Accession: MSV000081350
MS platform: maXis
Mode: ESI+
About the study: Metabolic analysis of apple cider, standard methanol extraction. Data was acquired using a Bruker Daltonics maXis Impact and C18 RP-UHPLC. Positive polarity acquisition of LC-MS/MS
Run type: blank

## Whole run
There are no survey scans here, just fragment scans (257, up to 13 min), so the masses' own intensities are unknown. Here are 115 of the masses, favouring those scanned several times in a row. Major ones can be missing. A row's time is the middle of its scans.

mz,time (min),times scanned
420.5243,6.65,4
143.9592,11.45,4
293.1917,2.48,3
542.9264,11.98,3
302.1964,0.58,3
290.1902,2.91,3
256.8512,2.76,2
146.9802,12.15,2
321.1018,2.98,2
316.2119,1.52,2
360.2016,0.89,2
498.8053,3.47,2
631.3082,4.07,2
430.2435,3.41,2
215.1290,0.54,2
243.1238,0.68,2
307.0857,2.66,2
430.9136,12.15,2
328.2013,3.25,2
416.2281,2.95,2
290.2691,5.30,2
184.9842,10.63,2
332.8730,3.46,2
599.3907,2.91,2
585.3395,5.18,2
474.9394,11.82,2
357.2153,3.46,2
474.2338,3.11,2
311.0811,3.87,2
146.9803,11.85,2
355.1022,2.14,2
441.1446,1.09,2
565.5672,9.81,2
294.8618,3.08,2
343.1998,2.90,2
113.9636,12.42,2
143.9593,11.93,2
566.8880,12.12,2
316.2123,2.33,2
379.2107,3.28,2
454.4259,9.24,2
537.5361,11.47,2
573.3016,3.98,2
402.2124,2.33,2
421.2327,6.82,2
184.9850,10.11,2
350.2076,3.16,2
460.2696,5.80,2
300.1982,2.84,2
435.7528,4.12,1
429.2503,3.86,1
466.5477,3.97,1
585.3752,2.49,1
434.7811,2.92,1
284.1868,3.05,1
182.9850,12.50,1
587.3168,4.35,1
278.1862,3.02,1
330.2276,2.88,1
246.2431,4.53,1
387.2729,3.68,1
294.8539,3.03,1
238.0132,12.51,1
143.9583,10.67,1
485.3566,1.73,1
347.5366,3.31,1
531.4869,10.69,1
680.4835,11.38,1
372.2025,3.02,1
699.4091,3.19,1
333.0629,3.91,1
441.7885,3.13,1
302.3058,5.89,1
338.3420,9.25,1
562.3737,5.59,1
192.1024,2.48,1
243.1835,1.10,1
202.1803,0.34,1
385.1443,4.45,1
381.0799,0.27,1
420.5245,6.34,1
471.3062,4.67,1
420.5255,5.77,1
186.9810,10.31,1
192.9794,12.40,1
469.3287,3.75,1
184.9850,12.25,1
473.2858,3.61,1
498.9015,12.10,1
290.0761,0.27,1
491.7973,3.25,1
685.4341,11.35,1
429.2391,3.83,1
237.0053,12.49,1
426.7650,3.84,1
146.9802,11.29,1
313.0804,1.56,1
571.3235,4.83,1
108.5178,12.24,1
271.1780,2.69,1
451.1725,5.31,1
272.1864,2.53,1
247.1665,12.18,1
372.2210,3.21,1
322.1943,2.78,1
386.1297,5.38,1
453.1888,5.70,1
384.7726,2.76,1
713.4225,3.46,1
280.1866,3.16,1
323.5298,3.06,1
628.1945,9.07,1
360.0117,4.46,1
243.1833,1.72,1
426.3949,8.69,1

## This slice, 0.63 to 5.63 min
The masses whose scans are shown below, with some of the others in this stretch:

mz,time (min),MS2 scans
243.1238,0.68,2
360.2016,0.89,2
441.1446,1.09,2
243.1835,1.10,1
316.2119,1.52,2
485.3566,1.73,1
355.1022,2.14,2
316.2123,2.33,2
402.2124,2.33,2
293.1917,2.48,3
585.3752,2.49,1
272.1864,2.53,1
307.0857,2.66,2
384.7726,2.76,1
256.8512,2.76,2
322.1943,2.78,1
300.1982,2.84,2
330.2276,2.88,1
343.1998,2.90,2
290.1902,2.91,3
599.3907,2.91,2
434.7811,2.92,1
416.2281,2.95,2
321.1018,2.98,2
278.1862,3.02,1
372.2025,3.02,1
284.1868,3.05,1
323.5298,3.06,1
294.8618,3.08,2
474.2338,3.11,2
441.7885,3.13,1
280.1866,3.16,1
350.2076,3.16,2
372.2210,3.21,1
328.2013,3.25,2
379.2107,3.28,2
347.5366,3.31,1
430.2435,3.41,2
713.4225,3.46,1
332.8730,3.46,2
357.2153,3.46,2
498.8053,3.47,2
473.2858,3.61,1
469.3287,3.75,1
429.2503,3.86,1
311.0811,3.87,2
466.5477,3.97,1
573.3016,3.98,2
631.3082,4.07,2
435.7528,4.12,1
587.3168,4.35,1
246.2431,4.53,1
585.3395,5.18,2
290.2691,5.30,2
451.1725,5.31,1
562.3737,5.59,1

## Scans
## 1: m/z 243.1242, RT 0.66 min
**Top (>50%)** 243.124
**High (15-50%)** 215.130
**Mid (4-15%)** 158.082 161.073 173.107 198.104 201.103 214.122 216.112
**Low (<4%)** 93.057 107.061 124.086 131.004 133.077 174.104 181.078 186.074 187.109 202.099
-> Precursor loses HCN to 216.112, CO to 215.130, CH3NO to 198.104. Ranked ion formulas (unconfirmed): C13H15N4O+ 0.67. The first would be C13H14N4O as [M+H]+. Under C13H15N4O+: assigned ions: 216.112 C12H14N3O+, 215.130 C12H15N4+, 201.103 C12H13N2O+, 198.104 C12H12N3+, 174.104 C10H12N3+, 173.107 C11H13N2+, 133.077 C8H9N2+, 124.086 C6H10N3+, 107.061 C6H7N2+. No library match.

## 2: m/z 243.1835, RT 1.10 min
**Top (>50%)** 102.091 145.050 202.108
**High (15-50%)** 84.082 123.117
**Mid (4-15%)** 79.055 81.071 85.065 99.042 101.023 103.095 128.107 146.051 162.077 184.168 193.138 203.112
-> Fragments with one fitting formula: 84.082 C5H10N+. Often a marker: 84.082 (lysine or pipecolate immonium); isomers are possible. Formula: undetermined. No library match.

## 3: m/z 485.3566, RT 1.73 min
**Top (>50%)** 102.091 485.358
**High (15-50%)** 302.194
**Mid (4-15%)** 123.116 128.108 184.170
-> [M+H]+ of C26H48N2O6, probably CC1(C)CC(OC(=O)CCC(=O)OC2CC(C)(C)N(CCO)C(C)(C)C2)CC(C)(C)N1CCO. Estimated probability 0.72. Likely class: Piperidines.
Candidates for C26H48N2O6 [M+H]+, with the chance of each: CC1(C)CC(OC(=O)CCC(=O)OC2CC(C)(C)N(CCO)C(C)(C)C2)CC(C)(C)N1CCO, p=72%; CCON1C(C)(C)CC(OC(=O)CCC(=O)OC2CC(C)(C)N(OCC)C(C)(C)C2)CC1(C)C, p=4%; something else, p=24%
Peak formulas, by exact mass: 102.091: C5H12NO+; 128.108: C7H14NO+; 184.170: C11H22NO+ from *C1CC(C)(C)N(CCO)C(C)(C)C1; 302.194: C15H28NO5+ from *OC(=O)CCC(=O)OC1CC(C)(C)N(CCO)C(C)(C)C1; 485.358: precursor

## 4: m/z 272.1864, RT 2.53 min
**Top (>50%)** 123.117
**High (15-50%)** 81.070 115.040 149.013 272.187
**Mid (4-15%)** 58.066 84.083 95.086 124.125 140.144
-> Tentatively COC(=O)CCC(=O)OC1CC(C)(C)NC(C)(C)C1 or a related isomer (C14H25NO4, [M+H]+). Estimated probability 0.51.
Candidates for C14H25NO4 [M+H]+, with the chance of each: COC(=O)CCC(=O)OC1CC(C)(C)NC(C)(C)C1, p=38%; CC1(C)CC(OC(=O)CCCC(=O)O)CC(C)(C)N1, p=37%; something else, p=25%
Peak formulas, by exact mass: 81.070: C6H9+; 95.086: C7H11+; 115.040: C5H7O3+; 140.144: C9H18N+; 272.187: precursor

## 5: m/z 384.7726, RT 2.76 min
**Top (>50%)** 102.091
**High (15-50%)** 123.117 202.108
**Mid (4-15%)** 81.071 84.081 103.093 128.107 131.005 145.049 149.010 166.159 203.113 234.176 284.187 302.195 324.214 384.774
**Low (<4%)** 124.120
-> Fragments with one fitting formula: 84.081 C5H10N+. Formula: undetermined. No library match.

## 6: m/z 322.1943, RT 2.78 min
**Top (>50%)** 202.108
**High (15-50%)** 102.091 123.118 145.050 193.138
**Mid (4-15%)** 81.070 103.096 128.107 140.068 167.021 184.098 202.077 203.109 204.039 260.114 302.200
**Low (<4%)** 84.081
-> Fragments with one fitting formula: 81.070 C6H9+. Formula: undetermined. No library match.

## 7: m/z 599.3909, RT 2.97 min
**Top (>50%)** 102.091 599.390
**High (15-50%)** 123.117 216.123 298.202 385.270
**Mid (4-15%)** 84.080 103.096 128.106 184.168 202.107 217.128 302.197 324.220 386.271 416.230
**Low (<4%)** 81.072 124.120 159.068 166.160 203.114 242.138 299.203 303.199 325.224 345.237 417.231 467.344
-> Fragments with one fitting formula: 84.080 C5H10N+. Formula: undetermined. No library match.

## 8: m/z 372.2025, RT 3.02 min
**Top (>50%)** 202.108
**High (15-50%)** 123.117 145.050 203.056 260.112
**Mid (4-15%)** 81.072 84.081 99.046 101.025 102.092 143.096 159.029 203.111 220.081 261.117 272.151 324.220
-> Ranked ion formulas (unconfirmed): C18H30NO7+ 0.69. Under C18H30NO7+: fragment formulas: 272.151 C13H22NO5+, 260.112 C11H18NO6+, 220.081 C8H14NO6+, 203.056 C8H11O6+, 202.108 C9H16NO4+, 159.029 C6H7O5+, 145.050 C6H9O4+, 101.025 C4H5O3+. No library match.

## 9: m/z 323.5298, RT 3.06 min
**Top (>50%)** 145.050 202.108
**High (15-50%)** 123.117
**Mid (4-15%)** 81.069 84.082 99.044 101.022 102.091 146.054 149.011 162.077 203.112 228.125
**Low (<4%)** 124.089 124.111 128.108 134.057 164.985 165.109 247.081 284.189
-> Fragments with one fitting formula: 84.082 C5H10N+. Formula: undetermined. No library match.

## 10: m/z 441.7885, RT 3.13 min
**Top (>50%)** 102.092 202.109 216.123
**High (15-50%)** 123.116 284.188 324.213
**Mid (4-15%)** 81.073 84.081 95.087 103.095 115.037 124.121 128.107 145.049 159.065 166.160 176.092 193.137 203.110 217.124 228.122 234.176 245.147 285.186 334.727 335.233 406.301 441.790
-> Fragments with one fitting formula: 166.160 C11H20N+, 102.092 C5H12NO+, 84.081 C5H10N+. Formula: undetermined. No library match.

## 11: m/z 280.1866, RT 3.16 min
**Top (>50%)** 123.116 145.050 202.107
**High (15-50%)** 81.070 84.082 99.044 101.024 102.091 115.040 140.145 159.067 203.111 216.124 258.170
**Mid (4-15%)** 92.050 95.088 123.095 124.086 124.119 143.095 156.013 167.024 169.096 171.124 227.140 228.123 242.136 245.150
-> Fragments with one fitting formula: 92.050 C6H6N+, 84.082 C5H10N+, 81.070 C6H9+. Often a marker: 84.082 (lysine or pipecolate immonium); isomers are possible. Formula: undetermined. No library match.

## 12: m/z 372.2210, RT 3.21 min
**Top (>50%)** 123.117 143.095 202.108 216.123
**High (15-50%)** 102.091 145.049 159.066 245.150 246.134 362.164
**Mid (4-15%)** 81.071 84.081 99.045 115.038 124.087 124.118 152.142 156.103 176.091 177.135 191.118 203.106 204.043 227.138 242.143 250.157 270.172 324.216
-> Precursor loses CH4S to 324.216. Ranked ion formulas (unconfirmed): C19H34NO4S+ 0.57. The first would be C19H33NO4S as [M+H]+. Under C19H34NO4S+: fragments: 324.216 C18H30NO4+, 270.172 C14H24NO4+, 216.123 C10H18NO4+, 203.106 C13H15O2+, 202.108 C9H16NO4+, 176.091 C7H14NO4+, 159.066 C7H11O4+, 156.103 C8H14NO2+, 152.142 C10H18N+, 145.049 C6H9O4+, 115.038 C5H7O3+, 102.091 C5H12NO+, 99.045 C5H7O2+, 84.081 C5H10N+, 81.071 C6H9+. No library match.

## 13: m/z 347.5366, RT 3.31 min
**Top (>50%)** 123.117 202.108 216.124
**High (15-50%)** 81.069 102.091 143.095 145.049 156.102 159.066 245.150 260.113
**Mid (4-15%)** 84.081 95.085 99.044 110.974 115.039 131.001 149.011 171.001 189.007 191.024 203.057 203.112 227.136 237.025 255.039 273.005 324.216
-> Fragments with one fitting formula: 115.039 C5H7O3+, 84.081 C5H10N+. Formula: undetermined. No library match.

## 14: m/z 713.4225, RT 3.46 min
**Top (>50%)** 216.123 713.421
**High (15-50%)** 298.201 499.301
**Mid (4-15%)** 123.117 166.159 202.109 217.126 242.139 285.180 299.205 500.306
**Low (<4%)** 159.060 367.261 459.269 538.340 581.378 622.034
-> Fragments with one fitting formula: 166.159 C11H20N+. Formula: undetermined. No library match.

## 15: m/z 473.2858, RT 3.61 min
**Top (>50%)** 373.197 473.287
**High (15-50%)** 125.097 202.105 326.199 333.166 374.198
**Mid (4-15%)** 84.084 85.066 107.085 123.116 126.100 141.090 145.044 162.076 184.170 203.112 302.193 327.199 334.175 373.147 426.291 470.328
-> Fragments with one fitting formula: 125.097 C8H13O+, 107.085 C8H11+, 85.066 C5H9O+. Formula: undetermined. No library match.

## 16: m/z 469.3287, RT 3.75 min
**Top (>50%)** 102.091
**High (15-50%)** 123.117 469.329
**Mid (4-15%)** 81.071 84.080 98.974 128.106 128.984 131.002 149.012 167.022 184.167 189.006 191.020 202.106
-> Ion formula probably C25H45N2O6+. Estimated probability 0.52.
Peak formulas, by exact mass: 84.080: C5H10N+; 102.091: C5H12NO+; 128.106: C7H14NO+; 202.106: C9H16NO4+; 469.329: precursor

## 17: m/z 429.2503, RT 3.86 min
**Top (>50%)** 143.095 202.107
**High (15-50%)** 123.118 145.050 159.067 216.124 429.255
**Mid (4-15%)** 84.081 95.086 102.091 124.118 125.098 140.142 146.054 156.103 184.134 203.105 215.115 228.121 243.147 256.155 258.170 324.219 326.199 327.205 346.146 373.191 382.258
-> Fragments with one fitting formula: 156.103 C8H14NO2+, 95.086 C7H11+, 84.081 C5H10N+. Ranked ion formulas (unconfirmed): C23H33N4O4+ 0.12. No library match.

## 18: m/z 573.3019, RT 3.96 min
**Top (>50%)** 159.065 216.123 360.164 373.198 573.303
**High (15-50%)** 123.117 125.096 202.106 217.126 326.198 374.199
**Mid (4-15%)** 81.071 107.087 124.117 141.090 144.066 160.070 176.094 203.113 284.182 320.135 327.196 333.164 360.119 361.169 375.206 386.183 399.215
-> Fragments with one fitting formula: 81.071 C6H9+. Formula: undetermined. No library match.

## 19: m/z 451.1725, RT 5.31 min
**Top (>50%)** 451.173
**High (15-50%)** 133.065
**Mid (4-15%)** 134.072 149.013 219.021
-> Ion formula probably C24H28NaO7+. Another ion of the same compound would help confirm this. Estimated probability 0.82.
Peak formulas, by exact mass: 133.065: C9H9O+; 451.173: precursor

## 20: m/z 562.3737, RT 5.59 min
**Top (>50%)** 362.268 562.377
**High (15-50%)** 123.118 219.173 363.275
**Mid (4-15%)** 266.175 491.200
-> Ranked ion formulas (unconfirmed): C32H52NO7+ 0.53. Under C32H52NO7+: assigned product ions: 363.275 C19H39O6+, 362.268 C22H36NO3+, 266.175 C15H24NO3+, 219.173 C15H23O+. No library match.

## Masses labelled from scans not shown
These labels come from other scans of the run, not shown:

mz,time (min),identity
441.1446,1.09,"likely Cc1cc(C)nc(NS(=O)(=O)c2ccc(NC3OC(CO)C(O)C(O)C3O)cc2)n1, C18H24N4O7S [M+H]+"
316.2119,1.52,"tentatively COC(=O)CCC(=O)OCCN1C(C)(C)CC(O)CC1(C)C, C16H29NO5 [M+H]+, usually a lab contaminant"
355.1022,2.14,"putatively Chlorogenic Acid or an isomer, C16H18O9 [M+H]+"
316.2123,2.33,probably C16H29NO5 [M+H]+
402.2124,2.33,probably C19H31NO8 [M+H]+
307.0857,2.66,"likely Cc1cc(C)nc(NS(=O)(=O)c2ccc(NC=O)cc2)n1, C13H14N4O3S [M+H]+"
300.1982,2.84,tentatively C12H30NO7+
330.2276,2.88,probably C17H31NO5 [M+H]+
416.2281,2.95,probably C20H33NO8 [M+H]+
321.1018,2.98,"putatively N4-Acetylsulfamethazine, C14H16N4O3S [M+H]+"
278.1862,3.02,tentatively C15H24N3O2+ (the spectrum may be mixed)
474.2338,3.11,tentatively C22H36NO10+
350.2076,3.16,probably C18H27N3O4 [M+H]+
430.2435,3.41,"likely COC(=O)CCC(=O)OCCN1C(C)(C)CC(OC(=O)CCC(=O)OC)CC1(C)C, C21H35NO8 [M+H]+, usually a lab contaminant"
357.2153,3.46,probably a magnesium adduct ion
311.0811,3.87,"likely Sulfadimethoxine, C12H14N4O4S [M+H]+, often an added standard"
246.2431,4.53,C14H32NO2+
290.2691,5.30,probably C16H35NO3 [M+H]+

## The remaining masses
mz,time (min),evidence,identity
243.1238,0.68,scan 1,unassigned
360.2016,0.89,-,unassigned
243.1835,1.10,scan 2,unassigned
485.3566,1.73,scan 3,"likely CC1(C)CC(OC(=O)CCC(=O)OC2CC(C)(C)N(CCO)C(C)(C)C2)CC(C)(C)N1CCO, C26H48N2O6 [M+H]+, usually a lab contaminant"
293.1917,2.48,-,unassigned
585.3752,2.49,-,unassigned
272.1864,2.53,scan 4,"tentatively COC(=O)CCC(=O)OC1CC(C)(C)NC(C)(C)C1 or an isomer, C14H25NO4 [M+H]+, usually a lab contaminant"
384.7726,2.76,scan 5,unassigned
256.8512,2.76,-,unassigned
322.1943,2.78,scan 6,unassigned
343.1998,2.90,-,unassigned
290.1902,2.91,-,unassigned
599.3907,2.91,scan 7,unassigned
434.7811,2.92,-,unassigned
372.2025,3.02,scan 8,unassigned
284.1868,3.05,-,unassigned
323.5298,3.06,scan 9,unassigned
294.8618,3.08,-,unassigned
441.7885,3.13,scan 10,unassigned
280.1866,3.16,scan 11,unassigned
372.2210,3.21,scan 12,unassigned
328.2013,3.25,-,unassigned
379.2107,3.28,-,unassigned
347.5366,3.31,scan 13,unassigned
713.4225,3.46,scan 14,unassigned
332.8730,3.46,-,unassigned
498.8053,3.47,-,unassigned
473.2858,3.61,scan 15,unassigned
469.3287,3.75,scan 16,tentatively C25H45N2O6+
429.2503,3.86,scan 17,unassigned
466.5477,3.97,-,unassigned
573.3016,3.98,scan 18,unassigned
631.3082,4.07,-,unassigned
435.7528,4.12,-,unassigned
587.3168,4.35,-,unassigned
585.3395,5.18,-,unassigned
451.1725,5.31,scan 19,tentatively C24H28NaO7+
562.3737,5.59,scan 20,unassigned